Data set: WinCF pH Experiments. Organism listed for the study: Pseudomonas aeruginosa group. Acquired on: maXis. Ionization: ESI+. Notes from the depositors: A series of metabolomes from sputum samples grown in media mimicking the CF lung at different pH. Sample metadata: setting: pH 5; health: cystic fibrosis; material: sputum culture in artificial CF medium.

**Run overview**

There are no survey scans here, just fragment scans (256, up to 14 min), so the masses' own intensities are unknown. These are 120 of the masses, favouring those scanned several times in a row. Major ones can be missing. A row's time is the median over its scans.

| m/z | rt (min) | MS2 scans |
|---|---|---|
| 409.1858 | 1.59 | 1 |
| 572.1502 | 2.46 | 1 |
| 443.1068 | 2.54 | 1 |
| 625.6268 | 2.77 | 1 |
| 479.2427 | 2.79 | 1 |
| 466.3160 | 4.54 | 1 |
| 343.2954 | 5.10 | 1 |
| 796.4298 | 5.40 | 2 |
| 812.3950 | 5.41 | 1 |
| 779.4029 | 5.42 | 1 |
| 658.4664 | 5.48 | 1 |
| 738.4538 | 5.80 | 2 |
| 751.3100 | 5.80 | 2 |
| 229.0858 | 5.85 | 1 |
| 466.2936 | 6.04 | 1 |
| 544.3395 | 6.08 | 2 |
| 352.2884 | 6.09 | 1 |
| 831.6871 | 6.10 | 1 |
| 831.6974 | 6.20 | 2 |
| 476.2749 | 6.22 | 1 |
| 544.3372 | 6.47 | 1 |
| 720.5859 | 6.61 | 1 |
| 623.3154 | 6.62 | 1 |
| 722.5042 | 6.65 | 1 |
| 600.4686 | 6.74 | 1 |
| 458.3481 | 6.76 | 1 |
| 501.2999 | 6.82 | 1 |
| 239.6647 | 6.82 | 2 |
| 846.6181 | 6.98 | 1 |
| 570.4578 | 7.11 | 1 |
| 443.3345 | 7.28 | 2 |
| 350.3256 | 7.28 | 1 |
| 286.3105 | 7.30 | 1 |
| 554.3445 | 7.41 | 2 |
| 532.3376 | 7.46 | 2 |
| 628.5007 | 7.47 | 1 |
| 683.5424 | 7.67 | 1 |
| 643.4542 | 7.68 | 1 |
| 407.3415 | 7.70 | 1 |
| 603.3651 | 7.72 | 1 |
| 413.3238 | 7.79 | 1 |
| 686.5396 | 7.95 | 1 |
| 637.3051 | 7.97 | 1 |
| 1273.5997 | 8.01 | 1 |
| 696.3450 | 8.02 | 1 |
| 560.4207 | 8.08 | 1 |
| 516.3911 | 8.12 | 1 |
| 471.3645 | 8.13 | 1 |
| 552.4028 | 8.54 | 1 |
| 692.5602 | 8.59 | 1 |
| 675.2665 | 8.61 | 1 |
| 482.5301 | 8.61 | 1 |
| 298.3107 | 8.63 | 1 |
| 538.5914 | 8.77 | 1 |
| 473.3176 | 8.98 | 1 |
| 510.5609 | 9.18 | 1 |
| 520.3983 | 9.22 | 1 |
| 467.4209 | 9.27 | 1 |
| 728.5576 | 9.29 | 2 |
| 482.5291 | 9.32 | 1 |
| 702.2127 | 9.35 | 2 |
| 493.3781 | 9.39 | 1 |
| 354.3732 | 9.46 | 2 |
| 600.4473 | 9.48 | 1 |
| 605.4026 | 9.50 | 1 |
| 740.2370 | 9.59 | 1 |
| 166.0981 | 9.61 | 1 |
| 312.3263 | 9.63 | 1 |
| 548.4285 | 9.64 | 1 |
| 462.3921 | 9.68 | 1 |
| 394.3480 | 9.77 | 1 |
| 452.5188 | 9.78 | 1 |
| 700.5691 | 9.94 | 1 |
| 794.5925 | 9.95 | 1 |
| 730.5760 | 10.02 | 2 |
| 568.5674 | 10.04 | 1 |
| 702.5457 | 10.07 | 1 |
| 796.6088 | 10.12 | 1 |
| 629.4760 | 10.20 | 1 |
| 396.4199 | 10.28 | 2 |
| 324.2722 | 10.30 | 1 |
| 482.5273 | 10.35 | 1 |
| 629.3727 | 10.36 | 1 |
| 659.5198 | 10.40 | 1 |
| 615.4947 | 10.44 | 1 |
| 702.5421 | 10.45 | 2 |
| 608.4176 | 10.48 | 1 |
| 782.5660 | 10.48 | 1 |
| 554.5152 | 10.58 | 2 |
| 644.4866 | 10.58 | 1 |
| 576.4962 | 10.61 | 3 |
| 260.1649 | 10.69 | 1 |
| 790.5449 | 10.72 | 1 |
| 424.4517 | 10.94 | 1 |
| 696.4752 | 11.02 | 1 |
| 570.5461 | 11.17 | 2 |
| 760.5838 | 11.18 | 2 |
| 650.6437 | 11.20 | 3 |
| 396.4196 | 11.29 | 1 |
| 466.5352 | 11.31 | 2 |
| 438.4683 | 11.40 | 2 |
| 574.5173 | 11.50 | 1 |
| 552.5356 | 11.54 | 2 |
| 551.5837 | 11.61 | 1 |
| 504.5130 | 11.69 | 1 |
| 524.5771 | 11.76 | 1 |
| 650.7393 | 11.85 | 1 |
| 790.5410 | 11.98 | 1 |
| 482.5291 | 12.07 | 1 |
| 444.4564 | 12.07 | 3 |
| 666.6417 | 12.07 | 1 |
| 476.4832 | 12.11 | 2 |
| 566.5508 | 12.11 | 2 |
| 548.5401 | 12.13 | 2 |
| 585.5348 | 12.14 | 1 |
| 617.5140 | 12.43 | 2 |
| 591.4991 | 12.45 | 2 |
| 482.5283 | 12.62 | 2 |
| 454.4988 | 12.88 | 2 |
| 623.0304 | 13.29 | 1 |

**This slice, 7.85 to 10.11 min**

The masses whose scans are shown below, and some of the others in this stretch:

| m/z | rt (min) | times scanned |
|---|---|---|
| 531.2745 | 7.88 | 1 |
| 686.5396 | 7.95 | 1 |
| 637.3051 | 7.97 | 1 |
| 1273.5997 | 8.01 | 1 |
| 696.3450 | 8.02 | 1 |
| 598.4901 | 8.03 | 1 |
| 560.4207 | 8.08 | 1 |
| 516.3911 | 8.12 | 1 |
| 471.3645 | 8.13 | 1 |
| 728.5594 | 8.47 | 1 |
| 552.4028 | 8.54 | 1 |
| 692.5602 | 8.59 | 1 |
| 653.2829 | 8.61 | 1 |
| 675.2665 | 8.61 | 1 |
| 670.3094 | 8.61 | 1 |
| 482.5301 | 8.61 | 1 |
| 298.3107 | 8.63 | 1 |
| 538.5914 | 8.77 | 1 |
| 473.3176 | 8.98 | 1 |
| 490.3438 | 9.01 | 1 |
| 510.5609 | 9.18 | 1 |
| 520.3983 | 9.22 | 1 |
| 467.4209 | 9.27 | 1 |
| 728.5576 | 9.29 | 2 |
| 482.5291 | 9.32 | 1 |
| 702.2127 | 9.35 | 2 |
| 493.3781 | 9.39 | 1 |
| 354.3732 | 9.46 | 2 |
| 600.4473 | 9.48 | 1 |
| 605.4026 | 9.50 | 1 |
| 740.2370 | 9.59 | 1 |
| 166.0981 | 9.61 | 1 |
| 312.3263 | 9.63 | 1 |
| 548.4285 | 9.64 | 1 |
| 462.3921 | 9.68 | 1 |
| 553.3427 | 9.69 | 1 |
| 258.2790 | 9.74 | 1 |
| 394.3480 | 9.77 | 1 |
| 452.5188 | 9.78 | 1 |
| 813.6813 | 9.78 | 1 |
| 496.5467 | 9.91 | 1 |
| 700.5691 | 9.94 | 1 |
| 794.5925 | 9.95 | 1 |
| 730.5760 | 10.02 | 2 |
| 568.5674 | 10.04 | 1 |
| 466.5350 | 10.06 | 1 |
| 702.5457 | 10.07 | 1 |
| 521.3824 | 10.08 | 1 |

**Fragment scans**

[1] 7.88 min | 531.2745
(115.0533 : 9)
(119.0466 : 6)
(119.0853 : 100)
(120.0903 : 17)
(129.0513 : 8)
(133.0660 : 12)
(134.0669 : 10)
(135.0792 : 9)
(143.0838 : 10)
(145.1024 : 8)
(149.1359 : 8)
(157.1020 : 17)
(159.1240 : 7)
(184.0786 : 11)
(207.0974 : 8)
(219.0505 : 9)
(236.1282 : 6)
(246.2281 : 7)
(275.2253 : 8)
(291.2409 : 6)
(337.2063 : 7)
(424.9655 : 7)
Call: Low-mass fragments fit 157.1020 C12H13+, 119.0853 C9H11+.

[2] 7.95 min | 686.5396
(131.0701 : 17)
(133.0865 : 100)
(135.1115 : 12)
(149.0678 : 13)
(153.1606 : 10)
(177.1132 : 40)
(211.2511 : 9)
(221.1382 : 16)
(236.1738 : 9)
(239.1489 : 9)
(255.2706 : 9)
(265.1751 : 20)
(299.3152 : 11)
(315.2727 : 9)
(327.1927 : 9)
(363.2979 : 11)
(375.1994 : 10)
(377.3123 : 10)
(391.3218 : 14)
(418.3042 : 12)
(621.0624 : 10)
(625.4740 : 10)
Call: Best ion formula, uncertain: C35H76NO11+. (p = 0.58).
Peak formulas, by exact mass:
375.1994: C18H31O8+
239.1489: C10H23O6+
221.1382: C10H21O5+
133.0865: C6H13O3+
131.0701: C6H11O3+
Candidates for C35H72O11 [M+NH4]+, with the chance of each:
CCCCCCCCCCCCCCCOCCOCCOCCOCCOCCOCCOCCOCCOCCOCCO, p=14%
something else, p=86%

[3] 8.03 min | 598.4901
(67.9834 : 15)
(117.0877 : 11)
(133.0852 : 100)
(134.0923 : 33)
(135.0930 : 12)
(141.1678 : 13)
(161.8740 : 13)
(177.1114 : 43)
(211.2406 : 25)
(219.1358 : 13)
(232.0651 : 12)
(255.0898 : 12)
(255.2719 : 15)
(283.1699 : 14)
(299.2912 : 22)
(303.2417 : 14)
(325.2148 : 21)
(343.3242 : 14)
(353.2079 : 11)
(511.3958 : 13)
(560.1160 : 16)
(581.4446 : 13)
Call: Best ion formula, uncertain: C31H68NO9+.

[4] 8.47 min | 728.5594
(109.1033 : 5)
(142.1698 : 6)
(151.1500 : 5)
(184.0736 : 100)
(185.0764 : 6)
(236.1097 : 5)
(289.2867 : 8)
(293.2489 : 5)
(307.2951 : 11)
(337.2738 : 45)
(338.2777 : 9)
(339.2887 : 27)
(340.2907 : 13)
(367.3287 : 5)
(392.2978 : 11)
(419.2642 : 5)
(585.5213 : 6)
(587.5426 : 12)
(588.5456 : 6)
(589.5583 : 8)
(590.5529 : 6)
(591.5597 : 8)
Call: Composition C41H79NO7P+; not identified further. (p = 1.00). Likely class: Glycerophospholipids.
Peak formulas, by exact mass:
590.5529: C38H72NO3+
589.5583: C39H73O3+
588.5456: C35H75NO3P+
587.5426: C39H71O3+
585.5213: C39H69O3+
339.2887: C21H39O3+
337.2738: C21H37O3+
293.2489: C19H33O2+
184.0736: C5H15NO4P+

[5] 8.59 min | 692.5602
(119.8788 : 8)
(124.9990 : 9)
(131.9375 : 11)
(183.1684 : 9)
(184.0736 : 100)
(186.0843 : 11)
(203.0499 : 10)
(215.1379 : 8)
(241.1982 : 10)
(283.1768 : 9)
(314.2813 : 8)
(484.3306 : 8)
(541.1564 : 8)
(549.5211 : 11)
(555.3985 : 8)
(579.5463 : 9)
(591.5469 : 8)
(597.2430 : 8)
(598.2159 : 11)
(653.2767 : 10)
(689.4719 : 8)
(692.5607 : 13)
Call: Level 3: PC O-30:0 | C38H78NO7P | [M+H]+.
Peak formulas, by exact mass:
692.5607: C38H79NO7P+ (precursor)
591.5469: C35H76O4P+
549.5211: C36H69O3+
184.0736: C5H15NO4P+
124.9990: C2H6O4P+

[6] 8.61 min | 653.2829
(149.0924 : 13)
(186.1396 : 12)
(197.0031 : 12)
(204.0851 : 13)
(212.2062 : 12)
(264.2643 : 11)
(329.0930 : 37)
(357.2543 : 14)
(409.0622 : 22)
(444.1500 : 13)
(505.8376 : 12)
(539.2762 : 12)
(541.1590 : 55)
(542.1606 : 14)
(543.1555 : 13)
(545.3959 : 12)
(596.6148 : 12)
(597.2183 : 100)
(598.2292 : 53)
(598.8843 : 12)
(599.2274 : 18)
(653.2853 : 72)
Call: Formula only (level 4): ion C36H40F3N2O6+; adduct uncertain.
Peak formulas, by exact mass:
653.2853: C36H40F3N2O6+ (precursor)
599.2274: C36H32F3NO4+•
598.2292: C32H33F3N2O6+•
597.2183: C32H32F3N2O6+ (C4H8 lost)
541.1590: C28H24F3N2O6+
186.1396: C14H18+•
149.0924: C5H13N2O3+

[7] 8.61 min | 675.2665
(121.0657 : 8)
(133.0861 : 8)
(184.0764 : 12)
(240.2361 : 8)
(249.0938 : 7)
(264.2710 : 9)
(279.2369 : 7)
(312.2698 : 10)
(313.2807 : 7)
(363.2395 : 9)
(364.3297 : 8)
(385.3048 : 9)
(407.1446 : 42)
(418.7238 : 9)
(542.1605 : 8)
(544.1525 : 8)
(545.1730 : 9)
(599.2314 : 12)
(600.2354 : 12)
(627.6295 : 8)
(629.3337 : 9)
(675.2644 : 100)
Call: Neutral losses: C2H5NO2 to 600.2354. Low-mass fragments fit 133.0861 C6H13O3+, 121.0657 C8H9O+.

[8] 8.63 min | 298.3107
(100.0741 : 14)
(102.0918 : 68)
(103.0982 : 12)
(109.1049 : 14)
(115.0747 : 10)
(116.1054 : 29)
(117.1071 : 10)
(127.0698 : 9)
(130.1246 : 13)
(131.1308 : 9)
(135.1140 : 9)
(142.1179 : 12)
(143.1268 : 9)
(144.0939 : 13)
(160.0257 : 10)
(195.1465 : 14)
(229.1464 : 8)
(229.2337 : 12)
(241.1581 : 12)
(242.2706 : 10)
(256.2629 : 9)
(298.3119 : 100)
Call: C19H40NO+; most likely C19H39NO as [M+H]+. No structure assigned.

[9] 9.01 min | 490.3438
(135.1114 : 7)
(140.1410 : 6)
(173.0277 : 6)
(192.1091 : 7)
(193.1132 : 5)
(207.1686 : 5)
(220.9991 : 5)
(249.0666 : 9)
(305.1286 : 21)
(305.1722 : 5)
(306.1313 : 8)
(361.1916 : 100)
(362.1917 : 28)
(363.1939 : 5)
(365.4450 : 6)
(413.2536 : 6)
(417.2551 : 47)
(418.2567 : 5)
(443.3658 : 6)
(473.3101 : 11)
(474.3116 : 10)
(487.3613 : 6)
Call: Best ion formula, uncertain: C31H44N3O2+. A better scan would help confirm this. (p = 0.80).
Peak formulas, by exact mass:
474.3116: C30H40N3O2+ (CH4 lost)
417.2551: C27H33N2O2+ (C4H11N lost)
361.1916: C23H25N2O2+
305.1286: C19H17N2O2+
249.0666: C15H9N2O2+

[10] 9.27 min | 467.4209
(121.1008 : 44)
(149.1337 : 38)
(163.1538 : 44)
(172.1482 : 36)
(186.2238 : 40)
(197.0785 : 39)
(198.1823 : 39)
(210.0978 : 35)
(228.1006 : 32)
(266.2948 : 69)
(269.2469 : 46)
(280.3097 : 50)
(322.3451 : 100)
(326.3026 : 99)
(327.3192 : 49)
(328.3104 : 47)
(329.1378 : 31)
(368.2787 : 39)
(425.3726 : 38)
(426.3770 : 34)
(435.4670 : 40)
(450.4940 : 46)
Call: Neutral losses: C3H6 to 425.3726. Low-mass fragments fit 121.1008 C9H13+.

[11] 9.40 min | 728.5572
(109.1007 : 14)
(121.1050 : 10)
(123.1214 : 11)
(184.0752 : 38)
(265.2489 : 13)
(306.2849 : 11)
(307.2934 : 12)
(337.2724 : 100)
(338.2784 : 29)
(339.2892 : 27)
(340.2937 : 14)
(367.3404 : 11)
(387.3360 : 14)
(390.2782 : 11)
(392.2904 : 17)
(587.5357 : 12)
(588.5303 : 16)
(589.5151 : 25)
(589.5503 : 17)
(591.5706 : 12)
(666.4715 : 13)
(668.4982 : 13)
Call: Composition C41H79NO7P+; not identified further. (p = 0.98). Likely class: Glycerophospholipids.
Peak formulas, by exact mass:
668.4982: C38H71NO6P+ (C3H8O lost)
591.5706: C39H75O3+
589.5151: C38H69O4+
587.5357: C39H71O3+
392.2904: C20H43NO4P+
339.2892: C21H39O3+
337.2724: C21H37O3+
184.0752: C12H10NO+
109.1007: C8H13+

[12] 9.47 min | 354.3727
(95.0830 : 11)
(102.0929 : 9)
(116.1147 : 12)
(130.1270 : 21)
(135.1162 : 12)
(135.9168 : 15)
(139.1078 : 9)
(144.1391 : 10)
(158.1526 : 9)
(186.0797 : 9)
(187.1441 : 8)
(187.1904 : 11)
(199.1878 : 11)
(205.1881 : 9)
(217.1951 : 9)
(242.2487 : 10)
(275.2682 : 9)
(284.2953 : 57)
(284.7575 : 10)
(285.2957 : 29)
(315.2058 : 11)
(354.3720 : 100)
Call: C23H48NO+; most likely C23H47NO as [M+H]+. No structure assigned.

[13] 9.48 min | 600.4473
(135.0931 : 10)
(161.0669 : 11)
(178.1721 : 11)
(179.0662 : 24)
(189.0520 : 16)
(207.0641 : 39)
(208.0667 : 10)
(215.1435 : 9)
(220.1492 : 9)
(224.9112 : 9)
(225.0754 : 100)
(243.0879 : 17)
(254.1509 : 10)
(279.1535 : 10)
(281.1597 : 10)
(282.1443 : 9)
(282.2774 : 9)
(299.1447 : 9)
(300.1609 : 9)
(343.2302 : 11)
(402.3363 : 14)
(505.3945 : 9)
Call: C33H62NO8+; most likely C33H58O8 as [M+NH4]+. No structure assigned. A better scan would help confirm this. (p = 0.76).
Peak formulas, by exact mass:
300.1609: C18H22NO3+
282.2774: C18H36NO+
281.1597: C12H25O7+
254.1509: C14H22O4+•
243.0879: C14H13NO3+•
225.0754: C11H13O5+
215.1435: C15H19O+
207.0641: C11H11O4+

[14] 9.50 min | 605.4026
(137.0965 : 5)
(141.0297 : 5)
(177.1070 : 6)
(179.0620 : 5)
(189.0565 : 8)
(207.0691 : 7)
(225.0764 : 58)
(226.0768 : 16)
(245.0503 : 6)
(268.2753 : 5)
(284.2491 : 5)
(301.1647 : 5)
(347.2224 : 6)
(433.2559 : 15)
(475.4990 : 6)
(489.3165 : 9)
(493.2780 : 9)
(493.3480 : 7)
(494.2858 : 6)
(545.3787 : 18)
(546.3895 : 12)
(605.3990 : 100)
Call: Appears at about the same time as scan 13, and together they fit one molecule, C33H58O8, as [M+NH4]+ there and [M+Na]+ here. The ion is then C33H58NaO8+.
Peak formulas, by exact mass:
605.3990: C33H58NaO8+ (precursor)
545.3787: C31H54NaO6+ (C2H4O2 lost)
493.3480: C27H50NaO6+
493.2780: C25H42NaO8+
489.3165: C27H46NaO6+
433.2559: C23H38NaO6+
347.2224: C21H31O4+
301.1647: C15H25O6+
225.0764: C11H13O5+
137.0965: C9H13O+

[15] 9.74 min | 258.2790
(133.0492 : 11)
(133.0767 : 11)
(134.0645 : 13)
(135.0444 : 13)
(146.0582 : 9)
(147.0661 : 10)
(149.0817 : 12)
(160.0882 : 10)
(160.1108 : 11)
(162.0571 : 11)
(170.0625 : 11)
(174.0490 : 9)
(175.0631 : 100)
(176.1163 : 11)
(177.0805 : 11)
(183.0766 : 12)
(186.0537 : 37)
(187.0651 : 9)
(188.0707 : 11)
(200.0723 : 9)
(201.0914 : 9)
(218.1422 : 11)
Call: Best ion formula, uncertain: C16H36NO+. Much of the strong signal is not assigned to this ion.

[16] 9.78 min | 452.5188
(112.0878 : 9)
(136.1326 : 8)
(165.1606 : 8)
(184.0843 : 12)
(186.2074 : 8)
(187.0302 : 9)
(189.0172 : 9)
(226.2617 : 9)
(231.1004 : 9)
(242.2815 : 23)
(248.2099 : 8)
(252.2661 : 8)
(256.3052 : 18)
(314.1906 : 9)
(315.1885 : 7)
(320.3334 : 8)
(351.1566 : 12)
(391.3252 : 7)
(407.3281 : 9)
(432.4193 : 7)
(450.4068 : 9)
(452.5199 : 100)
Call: Best ion formula, uncertain: C31H66N+.

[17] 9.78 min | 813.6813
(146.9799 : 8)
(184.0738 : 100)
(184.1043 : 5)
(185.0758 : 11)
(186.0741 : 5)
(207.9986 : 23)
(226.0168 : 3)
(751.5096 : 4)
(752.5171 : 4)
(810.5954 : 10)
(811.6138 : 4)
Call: C47H94N2O6P+; most likely C47H93N2O6P as [M+H]+. No structure assigned. (p = 0.75). Likely class: Sphingolipids.
Peak formulas, by exact mass:
184.0738: C5H15NO4P+

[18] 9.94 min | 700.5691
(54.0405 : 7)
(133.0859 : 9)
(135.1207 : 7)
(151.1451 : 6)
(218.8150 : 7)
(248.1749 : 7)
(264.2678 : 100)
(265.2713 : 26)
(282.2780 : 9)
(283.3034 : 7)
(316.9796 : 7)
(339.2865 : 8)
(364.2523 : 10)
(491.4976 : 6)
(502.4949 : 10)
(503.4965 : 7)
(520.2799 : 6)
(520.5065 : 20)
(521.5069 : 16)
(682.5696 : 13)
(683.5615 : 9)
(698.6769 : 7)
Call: [M+H]+ of HexCer 18:1;O2/16:0, C40H77NO8 (rule-based lipid annotation).
Peak formulas, by exact mass:
521.5069: C38H65+
520.5065: C34H66NO2+
502.4949: C34H64NO+
282.2780: C18H36NO+
264.2678: C18H34N+

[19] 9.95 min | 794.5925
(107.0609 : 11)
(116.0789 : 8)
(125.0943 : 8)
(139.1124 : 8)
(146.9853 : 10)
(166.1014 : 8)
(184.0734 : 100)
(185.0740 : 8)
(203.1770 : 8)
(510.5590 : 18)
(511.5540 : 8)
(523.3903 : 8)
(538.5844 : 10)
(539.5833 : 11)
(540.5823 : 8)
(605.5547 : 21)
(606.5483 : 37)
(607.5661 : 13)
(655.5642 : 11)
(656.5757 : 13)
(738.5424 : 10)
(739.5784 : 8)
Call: Low-mass fragments fit 139.1124 C9H15O+.

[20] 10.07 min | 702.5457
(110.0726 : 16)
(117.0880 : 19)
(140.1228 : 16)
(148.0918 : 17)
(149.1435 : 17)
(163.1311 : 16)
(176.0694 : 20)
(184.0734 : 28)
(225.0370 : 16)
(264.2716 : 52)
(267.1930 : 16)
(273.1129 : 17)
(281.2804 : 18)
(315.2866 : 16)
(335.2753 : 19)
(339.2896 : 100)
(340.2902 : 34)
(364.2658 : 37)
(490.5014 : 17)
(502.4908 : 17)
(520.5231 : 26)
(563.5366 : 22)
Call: Composition C39H77NO7P+; not identified further. A better scan would help confirm this.

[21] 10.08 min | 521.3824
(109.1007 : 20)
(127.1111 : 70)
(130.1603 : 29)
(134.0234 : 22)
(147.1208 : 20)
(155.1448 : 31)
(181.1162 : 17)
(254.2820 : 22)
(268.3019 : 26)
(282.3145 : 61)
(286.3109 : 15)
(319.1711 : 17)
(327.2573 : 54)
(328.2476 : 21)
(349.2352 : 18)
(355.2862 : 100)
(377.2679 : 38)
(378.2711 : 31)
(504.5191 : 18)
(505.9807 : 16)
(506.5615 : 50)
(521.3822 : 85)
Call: Best ion formula, uncertain: C29H54NaO6+. This ion alone may not settle the call. Much of the strong signal is not assigned to this ion.

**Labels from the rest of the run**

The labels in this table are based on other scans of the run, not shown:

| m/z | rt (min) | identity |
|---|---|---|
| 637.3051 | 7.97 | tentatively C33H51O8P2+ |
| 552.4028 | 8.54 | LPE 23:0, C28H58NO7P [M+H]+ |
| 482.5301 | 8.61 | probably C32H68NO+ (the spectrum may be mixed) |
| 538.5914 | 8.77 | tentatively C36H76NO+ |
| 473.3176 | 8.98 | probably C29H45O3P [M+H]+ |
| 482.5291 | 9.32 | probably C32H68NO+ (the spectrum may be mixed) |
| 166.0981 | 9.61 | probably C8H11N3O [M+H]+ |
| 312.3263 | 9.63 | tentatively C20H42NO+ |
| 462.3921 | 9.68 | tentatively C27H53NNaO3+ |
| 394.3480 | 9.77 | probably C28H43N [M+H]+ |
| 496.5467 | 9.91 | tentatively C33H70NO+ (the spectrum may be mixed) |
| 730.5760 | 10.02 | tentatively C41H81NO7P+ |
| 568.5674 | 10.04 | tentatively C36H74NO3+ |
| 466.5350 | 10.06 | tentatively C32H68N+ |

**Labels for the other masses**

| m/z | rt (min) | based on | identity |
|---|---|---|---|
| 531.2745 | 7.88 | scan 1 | unknown |
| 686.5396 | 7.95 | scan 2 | tentatively C35H76NO11+ |
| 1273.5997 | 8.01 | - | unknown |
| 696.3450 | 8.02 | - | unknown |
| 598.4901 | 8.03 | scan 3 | tentatively C31H68NO9+ |
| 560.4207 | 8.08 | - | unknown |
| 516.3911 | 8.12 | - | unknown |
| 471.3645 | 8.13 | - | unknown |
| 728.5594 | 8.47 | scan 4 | C41H79NO7P+ |
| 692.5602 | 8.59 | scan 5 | PC O-30:0, C38H78NO7P [M+H]+ |
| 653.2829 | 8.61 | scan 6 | C36H40F3N2O6+ |
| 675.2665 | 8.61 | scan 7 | unknown |
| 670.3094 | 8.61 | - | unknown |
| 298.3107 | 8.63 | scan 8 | probably C19H39NO [M+H]+ |
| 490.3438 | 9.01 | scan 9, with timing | tentatively C31H44N3O2+, though it may just be [M+NH4]+ of the molecule that gives 473.3176 (C29H45O3P) |
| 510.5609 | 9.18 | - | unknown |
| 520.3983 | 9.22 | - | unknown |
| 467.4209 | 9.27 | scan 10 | unknown |
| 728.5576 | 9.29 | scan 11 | C41H79NO7P+ |
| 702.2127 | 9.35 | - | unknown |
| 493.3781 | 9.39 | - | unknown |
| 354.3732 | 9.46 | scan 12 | probably C23H47NO [M+H]+ |
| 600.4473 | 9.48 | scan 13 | probably C33H58O8 [M+NH4]+ |
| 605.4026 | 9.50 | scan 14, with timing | probably [M+Na]+ of the molecule that gives 600.4473 (C33H58O8) |
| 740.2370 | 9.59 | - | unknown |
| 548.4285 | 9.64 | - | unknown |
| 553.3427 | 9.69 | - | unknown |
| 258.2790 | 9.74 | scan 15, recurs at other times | tentatively C16H36NO+ (the spectrum may be mixed) (perhaps background, or a peak's tail) |
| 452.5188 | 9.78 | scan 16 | tentatively C31H66N+ |
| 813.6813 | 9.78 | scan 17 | probably C47H93N2O6P [M+H]+ |
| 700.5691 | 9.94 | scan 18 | HexCer 18:1;O2/16:0, C40H77NO8 [M+H]+ |
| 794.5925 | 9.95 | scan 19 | unknown |
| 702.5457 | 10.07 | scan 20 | probably C39H77NO7P+ |
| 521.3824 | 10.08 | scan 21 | tentatively C29H54NaO6+ (the spectrum may be mixed) |

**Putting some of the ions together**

- At 9.48 min, 2 masses probably come from one molecule, C33H58O8: 600.4473 [M+NH4]+ and 605.4026 [M+Na]+.